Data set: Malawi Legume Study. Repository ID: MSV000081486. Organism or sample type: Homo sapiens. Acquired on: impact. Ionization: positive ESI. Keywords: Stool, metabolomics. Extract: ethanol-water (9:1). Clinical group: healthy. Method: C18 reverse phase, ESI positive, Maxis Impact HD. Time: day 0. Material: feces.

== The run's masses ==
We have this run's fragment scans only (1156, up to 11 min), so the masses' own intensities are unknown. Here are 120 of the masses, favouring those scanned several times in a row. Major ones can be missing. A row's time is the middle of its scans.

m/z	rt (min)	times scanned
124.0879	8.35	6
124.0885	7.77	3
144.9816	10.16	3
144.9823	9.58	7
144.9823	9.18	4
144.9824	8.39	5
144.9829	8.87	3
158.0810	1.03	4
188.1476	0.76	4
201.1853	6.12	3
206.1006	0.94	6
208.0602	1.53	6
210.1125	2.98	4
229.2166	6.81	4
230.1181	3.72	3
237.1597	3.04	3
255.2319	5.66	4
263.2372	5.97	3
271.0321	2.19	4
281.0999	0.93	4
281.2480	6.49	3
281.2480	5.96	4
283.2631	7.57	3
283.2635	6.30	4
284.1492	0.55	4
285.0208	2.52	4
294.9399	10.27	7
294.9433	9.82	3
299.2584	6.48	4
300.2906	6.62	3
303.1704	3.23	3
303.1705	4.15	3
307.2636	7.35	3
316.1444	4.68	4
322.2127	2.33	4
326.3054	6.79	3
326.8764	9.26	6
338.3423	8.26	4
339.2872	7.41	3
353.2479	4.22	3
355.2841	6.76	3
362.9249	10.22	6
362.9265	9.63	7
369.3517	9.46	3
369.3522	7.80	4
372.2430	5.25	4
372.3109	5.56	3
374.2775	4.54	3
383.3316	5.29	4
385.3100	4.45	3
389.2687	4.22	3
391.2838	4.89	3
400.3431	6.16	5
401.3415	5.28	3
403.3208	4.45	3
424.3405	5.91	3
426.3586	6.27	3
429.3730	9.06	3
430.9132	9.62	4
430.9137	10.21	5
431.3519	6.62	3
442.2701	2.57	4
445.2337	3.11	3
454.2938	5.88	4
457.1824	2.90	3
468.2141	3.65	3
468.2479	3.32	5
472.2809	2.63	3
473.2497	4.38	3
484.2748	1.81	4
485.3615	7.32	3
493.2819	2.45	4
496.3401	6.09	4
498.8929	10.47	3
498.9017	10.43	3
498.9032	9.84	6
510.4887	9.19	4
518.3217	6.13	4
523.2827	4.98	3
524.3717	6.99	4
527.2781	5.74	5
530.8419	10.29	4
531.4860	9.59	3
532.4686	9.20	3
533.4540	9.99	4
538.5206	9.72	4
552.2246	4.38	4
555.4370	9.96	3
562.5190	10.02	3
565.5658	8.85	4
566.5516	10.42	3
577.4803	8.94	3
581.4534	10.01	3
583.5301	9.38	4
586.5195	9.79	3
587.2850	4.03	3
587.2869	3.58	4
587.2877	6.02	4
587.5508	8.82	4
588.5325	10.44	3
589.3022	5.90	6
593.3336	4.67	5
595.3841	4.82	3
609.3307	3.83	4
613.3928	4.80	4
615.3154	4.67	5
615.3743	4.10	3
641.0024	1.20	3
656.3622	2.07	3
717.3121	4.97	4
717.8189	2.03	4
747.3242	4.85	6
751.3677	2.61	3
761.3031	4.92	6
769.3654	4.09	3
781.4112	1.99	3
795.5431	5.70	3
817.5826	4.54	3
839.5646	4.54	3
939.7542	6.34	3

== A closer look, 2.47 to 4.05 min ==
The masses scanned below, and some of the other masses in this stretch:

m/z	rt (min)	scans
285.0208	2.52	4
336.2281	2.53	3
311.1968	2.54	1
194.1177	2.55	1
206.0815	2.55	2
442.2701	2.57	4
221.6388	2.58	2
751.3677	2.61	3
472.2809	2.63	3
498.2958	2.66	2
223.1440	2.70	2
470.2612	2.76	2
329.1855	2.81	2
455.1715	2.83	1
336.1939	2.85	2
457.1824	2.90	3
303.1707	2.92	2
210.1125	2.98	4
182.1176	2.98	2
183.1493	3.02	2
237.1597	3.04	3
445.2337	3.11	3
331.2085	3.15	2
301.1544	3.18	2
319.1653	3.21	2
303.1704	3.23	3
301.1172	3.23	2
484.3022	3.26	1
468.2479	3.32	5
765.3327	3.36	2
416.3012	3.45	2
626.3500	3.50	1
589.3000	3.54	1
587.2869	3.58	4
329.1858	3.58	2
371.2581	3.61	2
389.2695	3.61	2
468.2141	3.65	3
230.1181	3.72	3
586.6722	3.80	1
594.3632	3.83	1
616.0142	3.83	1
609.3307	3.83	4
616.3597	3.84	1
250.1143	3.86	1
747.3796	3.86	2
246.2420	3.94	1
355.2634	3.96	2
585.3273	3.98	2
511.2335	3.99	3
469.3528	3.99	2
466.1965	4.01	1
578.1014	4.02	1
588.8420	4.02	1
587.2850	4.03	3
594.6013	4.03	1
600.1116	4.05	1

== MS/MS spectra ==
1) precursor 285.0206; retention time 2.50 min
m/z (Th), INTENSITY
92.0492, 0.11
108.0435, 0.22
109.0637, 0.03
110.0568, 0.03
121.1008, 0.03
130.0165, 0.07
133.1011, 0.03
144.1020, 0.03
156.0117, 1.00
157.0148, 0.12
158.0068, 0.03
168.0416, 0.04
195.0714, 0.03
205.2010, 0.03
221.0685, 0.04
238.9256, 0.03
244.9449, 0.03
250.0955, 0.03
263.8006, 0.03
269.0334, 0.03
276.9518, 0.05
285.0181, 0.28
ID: Likely Sulfachloropyridazine, Nc1ccc(S(=O)(=O)Nc2ccc(Cl)nn2)cc1 (C10H9ClN4O2S, [M+H]+). Estimated probability 0.87.
Chance of each structure for C10H9ClN4O2S [M+H]+:
- Sulfachloropyridazine, Nc1ccc(S(=O)(=O)Nc2ccc(Cl)nn2)cc1 (0.87)
- Sulfaclozine, Nc1ccc(S(=O)(=O)Nc2cncc(Cl)n2)cc1 (0.04)
- not listed (0.09)
Peak formulas, by exact mass:
- m/z 92.0492 C6H6N+
- m/z 108.0435 C6H6NO+
- m/z 130.0165 C4H5ClN3+
- m/z 156.0117 C6H6NO2S+
- m/z 285.0181 C10H10ClN4O2S+ (precursor)

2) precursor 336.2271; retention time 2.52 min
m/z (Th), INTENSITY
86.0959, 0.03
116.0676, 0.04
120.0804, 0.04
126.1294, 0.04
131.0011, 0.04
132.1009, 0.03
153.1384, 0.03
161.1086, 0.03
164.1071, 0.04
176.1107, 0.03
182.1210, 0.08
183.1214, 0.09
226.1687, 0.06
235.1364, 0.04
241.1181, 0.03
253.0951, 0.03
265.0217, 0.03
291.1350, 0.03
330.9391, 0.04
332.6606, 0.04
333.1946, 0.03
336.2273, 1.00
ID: Fragments with one fitting formula: 153.1384 C9H17N2+, 86.0959 C5H12N+. Possible markers: 86.0959 (leucine or isoleucine immonium).

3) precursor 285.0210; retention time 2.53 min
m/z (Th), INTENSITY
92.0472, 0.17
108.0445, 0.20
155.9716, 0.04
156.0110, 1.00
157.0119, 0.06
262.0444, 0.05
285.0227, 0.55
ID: Tentatively Sulfachloropyridazine, Nc1ccc(S(=O)(=O)Nc2ccc(Cl)nn2)cc1 (C10H9ClN4O2S, [M+H]+). Estimated probability 0.52. Likely class: Benzene and substituted derivatives. This scan alone may not settle the call.
Chance of each structure for C10H9ClN4O2S [M+H]+:
- Sulfachloropyridazine, Nc1ccc(S(=O)(=O)Nc2ccc(Cl)nn2)cc1 (0.52)
- Sulfaclozine, Nc1ccc(S(=O)(=O)Nc2cncc(Cl)n2)cc1 (0.33)
- sulfachlorpyrazine, Nc1ccc(S(=O)(=O)Nc2cnc(Cl)cn2)cc1 (0.04)
- not listed (0.11)
Peak formulas, by exact mass:
- m/z 108.0445 C6H6NO+
- m/z 156.0110 C6H6NO2S+
- m/z 285.0227 C10H10ClN4O2S+ (precursor)

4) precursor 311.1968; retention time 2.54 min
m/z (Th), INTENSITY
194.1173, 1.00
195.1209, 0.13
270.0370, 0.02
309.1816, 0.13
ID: Formula candidates: C16H27N2O4+, score 0.28.

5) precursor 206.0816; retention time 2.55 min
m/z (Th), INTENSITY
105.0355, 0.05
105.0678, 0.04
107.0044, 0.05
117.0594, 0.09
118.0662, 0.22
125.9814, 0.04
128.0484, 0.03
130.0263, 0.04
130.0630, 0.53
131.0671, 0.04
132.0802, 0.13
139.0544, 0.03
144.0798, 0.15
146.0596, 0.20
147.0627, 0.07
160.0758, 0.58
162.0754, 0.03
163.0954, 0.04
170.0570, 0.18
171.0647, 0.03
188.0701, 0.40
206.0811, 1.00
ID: [M+H]+, C11H11NO3, O=C(O)C(O)Cc1c[nH]c2ccccc12, Indolelactic acid [level 2].
Peak formulas, by exact mass:
- m/z 118.0662 C8H8N+ (loss of C3H4O3)
- m/z 132.0802 C9H10N+ (loss of C2H2O3)
- m/z 144.0798 C10H10N+ (loss of CH2O3)
- m/z 146.0596 C9H8NO+ (loss of C2H4O2)
- m/z 160.0758 C10H10NO+ (loss of CH2O2)
- m/z 188.0701 C11H10NO2+ (loss of H2O)
- m/z 206.0811 C11H12NO3+ (precursor)

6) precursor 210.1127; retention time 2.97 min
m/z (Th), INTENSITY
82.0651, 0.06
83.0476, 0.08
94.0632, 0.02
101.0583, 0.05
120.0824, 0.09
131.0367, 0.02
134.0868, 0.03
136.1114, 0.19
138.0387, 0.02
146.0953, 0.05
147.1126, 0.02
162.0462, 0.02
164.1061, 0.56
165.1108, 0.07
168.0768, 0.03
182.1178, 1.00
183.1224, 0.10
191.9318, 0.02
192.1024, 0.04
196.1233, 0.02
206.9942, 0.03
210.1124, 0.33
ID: C11H16NO3+; most likely C11H15NO3 as [M+H]+. No structure assigned. Estimated probability 0.90.
Peak formulas, by exact mass:
- m/z 82.0651 C5H8N+
- m/z 136.1114 C9H14N+ (loss of C2H2O3)
- m/z 146.0953 C10H12N+ (loss of CH2O2 + H2O)
- m/z 164.1061 C10H14NO+ (loss of CH2O2)
- m/z 182.1178 C10H16NO2+ (loss of CO)
- m/z 210.1124 C11H16NO3+ (precursor)

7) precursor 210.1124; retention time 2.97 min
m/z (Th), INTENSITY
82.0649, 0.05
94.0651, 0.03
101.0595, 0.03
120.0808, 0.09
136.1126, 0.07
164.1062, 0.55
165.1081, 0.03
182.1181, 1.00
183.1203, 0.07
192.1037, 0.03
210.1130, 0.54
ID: C11H16NO3+; most likely C11H15NO3 as [M+H]+. No structure assigned. Estimated probability 0.93.
Peak formulas, by exact mass:
- m/z 82.0649 C5H8N+
- m/z 120.0808 C8H10N+ (loss of C3H6O3)
- m/z 136.1126 C9H14N+ (loss of C2H2O3)
- m/z 164.1062 C10H14NO+ (loss of CH2O2)
- m/z 182.1181 C10H16NO2+ (loss of CO)
- m/z 210.1130 C11H16NO3+ (precursor)

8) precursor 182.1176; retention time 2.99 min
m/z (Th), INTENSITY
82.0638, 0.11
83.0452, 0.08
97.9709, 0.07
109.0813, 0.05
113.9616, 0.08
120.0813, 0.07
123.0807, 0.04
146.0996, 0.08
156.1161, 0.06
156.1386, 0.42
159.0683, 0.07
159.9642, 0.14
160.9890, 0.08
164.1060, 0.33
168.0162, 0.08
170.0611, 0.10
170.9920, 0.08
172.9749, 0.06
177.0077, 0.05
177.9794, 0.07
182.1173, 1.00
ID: C10H16NO2+; most likely C10H15NO2 as [M+H]+. No structure assigned.

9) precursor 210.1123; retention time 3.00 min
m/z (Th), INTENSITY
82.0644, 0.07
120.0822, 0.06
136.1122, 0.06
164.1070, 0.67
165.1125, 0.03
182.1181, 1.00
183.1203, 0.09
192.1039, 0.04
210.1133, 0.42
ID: C11H16NO3+; most likely C11H15NO3 as [M+H]+. No structure assigned. Estimated probability 0.92.
Peak formulas, by exact mass:
- m/z 82.0644 C5H8N+
- m/z 136.1122 C9H14N+ (loss of C2H2O3)
- m/z 164.1070 C10H14NO+ (loss of CH2O2)
- m/z 182.1181 C10H16NO2+ (loss of CO)
- m/z 210.1133 C11H16NO3+ (precursor)

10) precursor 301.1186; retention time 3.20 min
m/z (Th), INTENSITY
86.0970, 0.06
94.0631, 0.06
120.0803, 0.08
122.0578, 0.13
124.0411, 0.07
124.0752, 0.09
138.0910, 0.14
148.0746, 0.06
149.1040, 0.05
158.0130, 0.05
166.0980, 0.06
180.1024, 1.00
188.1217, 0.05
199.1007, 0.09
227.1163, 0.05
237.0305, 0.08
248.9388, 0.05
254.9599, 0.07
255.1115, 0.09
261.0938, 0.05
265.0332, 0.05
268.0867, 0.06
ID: Ion formula probably C16H17N2O4+. Estimated probability 0.89.
Peak formulas, by exact mass:
- m/z 120.0803 C8H10N+
- m/z 124.0752 C7H10NO+
- m/z 138.0910 C8H12NO+
- m/z 148.0746 C9H10NO+
- m/z 180.1024 C10H14NO2+
- m/z 227.1163 C14H15N2O+ (loss of C2H2O3)
- m/z 255.1115 C15H15N2O2+ (loss of CH2O2)

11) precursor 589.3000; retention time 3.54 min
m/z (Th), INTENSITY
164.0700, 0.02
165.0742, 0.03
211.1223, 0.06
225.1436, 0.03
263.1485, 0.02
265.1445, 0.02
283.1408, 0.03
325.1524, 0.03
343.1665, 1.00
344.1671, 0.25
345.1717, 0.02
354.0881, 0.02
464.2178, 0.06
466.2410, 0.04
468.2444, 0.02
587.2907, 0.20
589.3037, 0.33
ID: Tentatively C=CC1=C(C)C(CC2=NC(=Cc3[nH]c(CC4NC(=O)C(C)=C4CC)c(C)c3CCC(=O)O)C(CCC(=O)O)=C2C)NC1=O (C33H40N4O6, [M+H]+). Estimated probability 0.58.
Chance of each structure for C33H40N4O6 [M+H]+:
- C=CC1=C(C)C(CC2=NC(=Cc3[nH]c(CC4NC(=O)C(C)=C4CC)c(C)c3CCC(=O)O)C(CCC(=O)O)=C2C)NC1=O (0.58)
- not listed (0.42)
Peak formulas, by exact mass:
- m/z 211.1223 C14H15N2+
- m/z 343.1665 C19H23N2O4+
- m/z 464.2178 C26H30N3O5+
- m/z 466.2410 C31H32NO3+
- m/z 589.3037 C33H41N4O6+ (precursor)

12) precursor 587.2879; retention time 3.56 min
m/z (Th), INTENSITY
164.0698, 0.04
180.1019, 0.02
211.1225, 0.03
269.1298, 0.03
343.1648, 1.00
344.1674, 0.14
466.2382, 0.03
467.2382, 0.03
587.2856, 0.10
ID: C33H39N4O6+; most likely C33H38N4O6 as [M+H]+. No structure assigned. Estimated probability 0.98. Likely class: Tetrapyrroles and derivatives.
Chance of each structure for C33H38N4O6 [M+H]+:
- C=CC1=C(C)C(Cc2[nH]c(C=C3N=C(CC4NC(=O)C(C)=C4C=C)C(C)=C3CCC(=O)O)c(CCC(=O)O)c2C)NC1=O (in silico) (0.13)
- not listed (0.87)
Peak formulas, by exact mass:
- m/z 343.1648 C19H23N2O4+
- m/z 587.2856 C33H39N4O6+ (precursor)

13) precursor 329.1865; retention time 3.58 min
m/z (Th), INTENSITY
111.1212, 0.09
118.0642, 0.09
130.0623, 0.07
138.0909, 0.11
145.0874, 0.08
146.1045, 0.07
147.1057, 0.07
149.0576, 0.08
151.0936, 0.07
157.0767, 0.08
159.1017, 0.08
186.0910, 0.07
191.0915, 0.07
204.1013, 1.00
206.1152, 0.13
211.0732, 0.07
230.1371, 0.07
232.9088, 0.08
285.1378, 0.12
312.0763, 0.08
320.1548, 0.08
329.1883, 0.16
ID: C19H25N2O3+; most likely C19H24N2O3 as [M+H]+. No structure assigned. Estimated probability 0.83.
Peak formulas, by exact mass:
- m/z 118.0642 C8H8N+
- m/z 138.0909 C8H12NO+
- m/z 157.0767 C10H9N2+
- m/z 159.1017 C8H15O3+
- m/z 186.0910 C12H12NO+
- m/z 204.1013 C12H14NO2+
- m/z 329.1883 C19H25N2O3+ (precursor)

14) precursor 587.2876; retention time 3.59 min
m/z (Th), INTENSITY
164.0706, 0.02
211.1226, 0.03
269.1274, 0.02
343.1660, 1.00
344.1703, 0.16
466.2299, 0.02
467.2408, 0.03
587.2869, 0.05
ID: C33H39N4O6+; most likely C33H38N4O6 as [M+H]+. No structure assigned. Estimated probability 0.98.
Chance of each structure for C33H38N4O6 [M+H]+:
- C=CC1=C(C)C(Cc2[nH]c(C=C3N=C(CC4NC(=O)C(C)=C4C=C)C(C)=C3CCC(=O)O)c(CCC(=O)O)c2C)NC1=O (in silico) (0.13)
- not listed (0.87)
Peak formulas, by exact mass:
- m/z 343.1660 C19H23N2O4+
- m/z 587.2869 C33H39N4O6+ (precursor)

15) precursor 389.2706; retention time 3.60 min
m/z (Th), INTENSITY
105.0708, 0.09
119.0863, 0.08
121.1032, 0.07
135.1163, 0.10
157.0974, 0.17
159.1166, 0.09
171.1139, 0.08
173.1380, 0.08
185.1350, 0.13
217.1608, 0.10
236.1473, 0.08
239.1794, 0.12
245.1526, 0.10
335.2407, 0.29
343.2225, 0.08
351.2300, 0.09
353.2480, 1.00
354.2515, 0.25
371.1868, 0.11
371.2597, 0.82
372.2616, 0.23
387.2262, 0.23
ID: Ion formula C24H37O4+; adduct and structure open. Estimated probability 0.99.
Chance of each structure:
- 3,12-Diketocholanic acid, CC(CCC(=O)O)C1CCC2C3CCC4CC(=O)CCC4(C)C3CC(=O)C12C as [M+H]+ (0.07)
- 7-Ketodeoxycholic acid, CC(CCC(=O)O)C1CCC2C3C(=O)CC4CC(O)CCC4(C)C3CC(O)C12C as [M+H-H2O]+ (0.05)
- 3,7-Diketocholanic acid, CC(CCC(=O)O)C1CCC2C3C(=O)CC4CC(=O)CCC4(C)C3CCC12C as [M+H]+ (0.04)
- not listed (0.84)
Peak formulas, by exact mass:
- m/z 105.0708 C8H9+
- m/z 119.0863 C9H11+
- m/z 135.1163 C10H15+
- m/z 159.1166 C12H15+
- m/z 239.1794 C18H23+
- m/z 245.1526 C16H21O2+
- m/z 353.2480 C24H33O2+ (loss of 2 H2O)
- m/z 371.2597 C24H35O3+ (loss of H2O)

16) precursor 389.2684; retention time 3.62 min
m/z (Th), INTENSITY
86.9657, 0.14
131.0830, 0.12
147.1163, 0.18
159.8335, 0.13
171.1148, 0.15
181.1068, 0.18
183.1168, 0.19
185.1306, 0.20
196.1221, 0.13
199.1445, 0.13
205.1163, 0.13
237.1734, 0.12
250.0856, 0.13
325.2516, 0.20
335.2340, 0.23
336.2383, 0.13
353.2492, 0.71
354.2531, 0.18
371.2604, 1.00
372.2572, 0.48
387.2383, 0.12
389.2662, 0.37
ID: Ion formula C24H37O4+; adduct and structure open.

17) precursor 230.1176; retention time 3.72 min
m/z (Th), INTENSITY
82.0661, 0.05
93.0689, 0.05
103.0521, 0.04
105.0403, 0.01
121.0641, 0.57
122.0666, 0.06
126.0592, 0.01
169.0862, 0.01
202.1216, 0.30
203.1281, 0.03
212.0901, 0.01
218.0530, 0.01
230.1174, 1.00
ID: C14H16NO2+; most likely C14H15NO2 as [M+H]+. No structure assigned. Estimated probability 0.80.
Chance of each structure for C14H15NO2 [M+H]+:
- Cc1ccc(C=O)n1CCc1ccc(O)cc1 (in silico) (0.12)
- not listed (0.88)
Peak formulas, by exact mass:
- m/z 82.0661 C5H8N+
- m/z 93.0689 C7H9+
- m/z 121.0641 C8H9O+
- m/z 202.1216 C13H16NO+ (loss of CO)
- m/z 230.1174 C14H16NO2+ (precursor)

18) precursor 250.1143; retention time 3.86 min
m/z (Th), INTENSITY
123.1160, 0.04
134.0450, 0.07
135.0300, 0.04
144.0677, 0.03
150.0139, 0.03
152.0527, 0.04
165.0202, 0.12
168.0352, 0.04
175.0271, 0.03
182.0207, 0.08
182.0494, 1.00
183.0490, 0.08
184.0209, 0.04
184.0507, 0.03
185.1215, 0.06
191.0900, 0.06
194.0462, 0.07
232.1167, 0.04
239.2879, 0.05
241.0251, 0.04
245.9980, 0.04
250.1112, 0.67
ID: Ion formula probably C11H16N5S+. This scan alone may not settle the call. Estimated probability 0.66.
Chance of each structure for C11H15N5S [M+H]+:
- N-(3-methylbut-2-enyl)-2-methylsulfanyl-7H-purin-6-amine, CSc1nc(NCC=C(C)C)c2[nH]cnc2n1 (0.26)
- not listed (0.74)
Peak formulas, by exact mass:
- m/z 134.0450 C5H4N5+
- m/z 152.0527 C8H10NS+ (loss of C3H6N4)
- m/z 182.0494 C6H8N5S+ (loss of C5H8)
- m/z 250.1112 C11H16N5S+ (precursor)

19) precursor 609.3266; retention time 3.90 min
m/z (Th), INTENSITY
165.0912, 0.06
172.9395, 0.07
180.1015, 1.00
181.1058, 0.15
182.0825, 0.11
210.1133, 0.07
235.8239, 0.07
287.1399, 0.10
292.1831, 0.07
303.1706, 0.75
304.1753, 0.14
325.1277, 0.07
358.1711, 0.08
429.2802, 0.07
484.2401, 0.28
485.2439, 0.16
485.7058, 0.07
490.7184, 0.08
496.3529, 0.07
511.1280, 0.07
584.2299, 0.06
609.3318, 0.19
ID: Ion formula probably C33H45N4O7+. This scan alone may not settle the call. Estimated probability 0.76.
Peak formulas, by exact mass:
- m/z 165.0912 C10H13O2+
- m/z 180.1015 C10H14NO2+
- m/z 182.0825 C9H12NO3+
- m/z 210.1133 C11H16NO3+
- m/z 287.1399 C16H19N2O3+
- m/z 303.1706 C17H23N2O3+
- m/z 429.2802 C30H37O2+
- m/z 485.2439 C30H33N2O4+
- m/z 609.3318 C33H45N4O7+ (precursor)

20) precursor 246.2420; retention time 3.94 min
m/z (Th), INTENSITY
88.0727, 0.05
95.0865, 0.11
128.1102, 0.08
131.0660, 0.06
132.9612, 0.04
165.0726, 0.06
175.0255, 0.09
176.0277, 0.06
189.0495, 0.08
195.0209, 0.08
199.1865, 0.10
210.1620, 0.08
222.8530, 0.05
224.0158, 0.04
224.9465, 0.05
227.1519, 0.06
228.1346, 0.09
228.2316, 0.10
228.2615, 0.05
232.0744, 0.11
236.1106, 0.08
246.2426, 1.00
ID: Ion formula probably C14H32NO2+. This scan alone may not settle the call.

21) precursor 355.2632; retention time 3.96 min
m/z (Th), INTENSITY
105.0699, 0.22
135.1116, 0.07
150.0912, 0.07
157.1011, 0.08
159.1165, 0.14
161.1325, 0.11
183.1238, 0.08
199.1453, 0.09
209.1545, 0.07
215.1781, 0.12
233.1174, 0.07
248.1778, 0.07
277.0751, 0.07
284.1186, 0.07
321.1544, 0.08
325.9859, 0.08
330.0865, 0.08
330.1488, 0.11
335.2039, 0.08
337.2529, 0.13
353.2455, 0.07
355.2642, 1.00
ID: Ion formula probably C24H35O2+.

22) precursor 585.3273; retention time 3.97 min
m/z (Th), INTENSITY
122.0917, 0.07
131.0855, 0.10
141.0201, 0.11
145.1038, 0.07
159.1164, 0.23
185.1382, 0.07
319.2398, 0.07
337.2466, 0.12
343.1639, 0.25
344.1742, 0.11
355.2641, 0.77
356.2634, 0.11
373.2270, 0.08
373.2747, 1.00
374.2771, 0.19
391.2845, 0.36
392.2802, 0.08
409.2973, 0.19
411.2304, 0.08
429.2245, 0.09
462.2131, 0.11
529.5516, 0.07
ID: C30H49O11+; most likely C30H48O11 as [M+H]+. No structure assigned. Estimated probability 0.71.
Peak formulas, by exact mass:
- m/z 131.0855 C10H11+
- m/z 159.1164 C12H15+
- m/z 319.2398 C24H31+
- m/z 355.2641 C24H35O2+
- m/z 373.2747 C24H37O3+
- m/z 391.2845 C24H39O4+
- m/z 409.2973 C24H41O5+

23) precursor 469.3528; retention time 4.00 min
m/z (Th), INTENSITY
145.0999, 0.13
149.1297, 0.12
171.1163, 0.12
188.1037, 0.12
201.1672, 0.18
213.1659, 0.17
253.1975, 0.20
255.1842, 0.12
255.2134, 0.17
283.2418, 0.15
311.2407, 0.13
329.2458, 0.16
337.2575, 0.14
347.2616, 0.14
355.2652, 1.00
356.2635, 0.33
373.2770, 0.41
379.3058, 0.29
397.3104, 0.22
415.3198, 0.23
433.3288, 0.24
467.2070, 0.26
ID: Ion formula probably C27H49O6+.

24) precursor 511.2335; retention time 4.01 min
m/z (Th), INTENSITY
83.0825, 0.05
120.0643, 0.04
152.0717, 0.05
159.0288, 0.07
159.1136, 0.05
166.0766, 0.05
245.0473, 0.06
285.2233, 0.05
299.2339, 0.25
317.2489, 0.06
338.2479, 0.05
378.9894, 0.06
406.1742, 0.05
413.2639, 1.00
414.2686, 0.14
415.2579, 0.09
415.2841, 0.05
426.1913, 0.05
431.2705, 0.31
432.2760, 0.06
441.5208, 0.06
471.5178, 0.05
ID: C24H40NaO8S+; most likely C24H40O8S as [M+Na]+. No structure assigned. Estimated probability 0.80.
Peak formulas, by exact mass:
- m/z 159.0288 C6H7O5+
- m/z 299.2339 C19H32NaO+
- m/z 413.2639 C24H38NaO4+ (loss of H2O4S)
- m/z 415.2841 C24H40NaO4+ (loss of O4S)

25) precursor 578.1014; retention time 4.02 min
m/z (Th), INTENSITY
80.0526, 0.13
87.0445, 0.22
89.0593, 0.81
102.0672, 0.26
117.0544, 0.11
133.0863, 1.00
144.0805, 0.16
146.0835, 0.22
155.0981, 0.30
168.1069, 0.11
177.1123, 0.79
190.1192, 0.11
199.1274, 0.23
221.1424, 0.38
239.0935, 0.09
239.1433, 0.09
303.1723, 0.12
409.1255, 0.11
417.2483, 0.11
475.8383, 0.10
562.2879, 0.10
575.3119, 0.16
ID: Fragments with one fitting formula: 144.0805 C10H10N+, 117.0544 C5H9O3+, 89.0593 C4H9O2+, 87.0445 C4H7O2+. Possible markers: 89.0593 (polyethylene glycol unit).

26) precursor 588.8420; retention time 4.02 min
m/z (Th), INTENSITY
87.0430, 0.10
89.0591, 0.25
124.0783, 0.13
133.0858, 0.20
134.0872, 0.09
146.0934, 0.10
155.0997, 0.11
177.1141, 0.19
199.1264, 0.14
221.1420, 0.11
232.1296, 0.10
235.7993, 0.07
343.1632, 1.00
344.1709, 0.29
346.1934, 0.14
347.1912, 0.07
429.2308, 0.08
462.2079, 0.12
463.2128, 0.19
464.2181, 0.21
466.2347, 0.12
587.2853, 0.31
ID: Fragments with one fitting formula: 89.0591 C4H9O2+, 87.0430 C4H7O2+. Possible markers: 89.0591 (polyethylene glycol unit).

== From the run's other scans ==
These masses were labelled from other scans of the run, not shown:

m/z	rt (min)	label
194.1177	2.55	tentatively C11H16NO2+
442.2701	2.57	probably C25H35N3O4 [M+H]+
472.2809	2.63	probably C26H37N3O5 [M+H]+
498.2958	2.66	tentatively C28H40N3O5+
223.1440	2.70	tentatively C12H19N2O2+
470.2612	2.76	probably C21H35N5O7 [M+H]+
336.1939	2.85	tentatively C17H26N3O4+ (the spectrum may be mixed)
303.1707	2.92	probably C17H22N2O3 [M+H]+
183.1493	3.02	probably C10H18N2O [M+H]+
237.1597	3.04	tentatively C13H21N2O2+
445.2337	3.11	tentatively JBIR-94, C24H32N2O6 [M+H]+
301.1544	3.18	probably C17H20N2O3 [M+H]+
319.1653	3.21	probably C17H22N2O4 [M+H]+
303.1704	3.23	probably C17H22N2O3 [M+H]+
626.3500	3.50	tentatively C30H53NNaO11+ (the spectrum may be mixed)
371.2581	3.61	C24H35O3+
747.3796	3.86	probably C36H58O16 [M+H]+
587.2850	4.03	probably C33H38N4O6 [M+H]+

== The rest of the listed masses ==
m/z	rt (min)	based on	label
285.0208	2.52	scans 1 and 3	likely Sulfachloropyridazine, C10H9ClN4O2S [M+H]+, often an added standard
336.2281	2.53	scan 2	no label
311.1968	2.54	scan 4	no label
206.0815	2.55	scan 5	putatively Indolelactic acid, C11H11NO3 [M+H]+
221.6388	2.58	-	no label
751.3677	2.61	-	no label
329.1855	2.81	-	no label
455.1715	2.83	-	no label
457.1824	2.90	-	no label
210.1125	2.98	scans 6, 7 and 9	probably C11H15NO3 [M+H]+
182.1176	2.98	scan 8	probably C10H15NO2 [M+H]+
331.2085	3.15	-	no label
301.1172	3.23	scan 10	tentatively C16H17N2O4+
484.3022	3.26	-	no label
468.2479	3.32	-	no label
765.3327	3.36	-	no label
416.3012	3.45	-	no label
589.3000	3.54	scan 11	tentatively C=CC1=C(C)C(CC2=NC(=Cc3[nH]c(CC4NC(=O)C(C)=C4CC)c(C)c3CCC(=O)O)C(CCC(=O)O)=C2C)NC1=O, C33H40N4O6 [M+H]+
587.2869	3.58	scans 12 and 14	probably C33H38N4O6 [M+H]+
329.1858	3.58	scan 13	probably C19H24N2O3 [M+H]+
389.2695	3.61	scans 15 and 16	C24H37O4+
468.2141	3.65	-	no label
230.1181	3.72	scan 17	probably C14H15NO2 [M+H]+
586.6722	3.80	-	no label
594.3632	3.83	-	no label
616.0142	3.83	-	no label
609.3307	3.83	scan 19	tentatively C33H45N4O7+
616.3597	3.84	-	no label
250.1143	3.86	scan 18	tentatively C11H16N5S+
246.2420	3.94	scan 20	tentatively C14H32NO2+
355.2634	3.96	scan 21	tentatively C24H35O2+
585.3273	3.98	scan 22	probably C30H48O11 [M+H]+
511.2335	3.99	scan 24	probably C24H40O8S [M+Na]+
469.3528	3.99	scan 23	tentatively C27H49O6+
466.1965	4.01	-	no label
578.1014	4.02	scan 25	no label
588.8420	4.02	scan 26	no label
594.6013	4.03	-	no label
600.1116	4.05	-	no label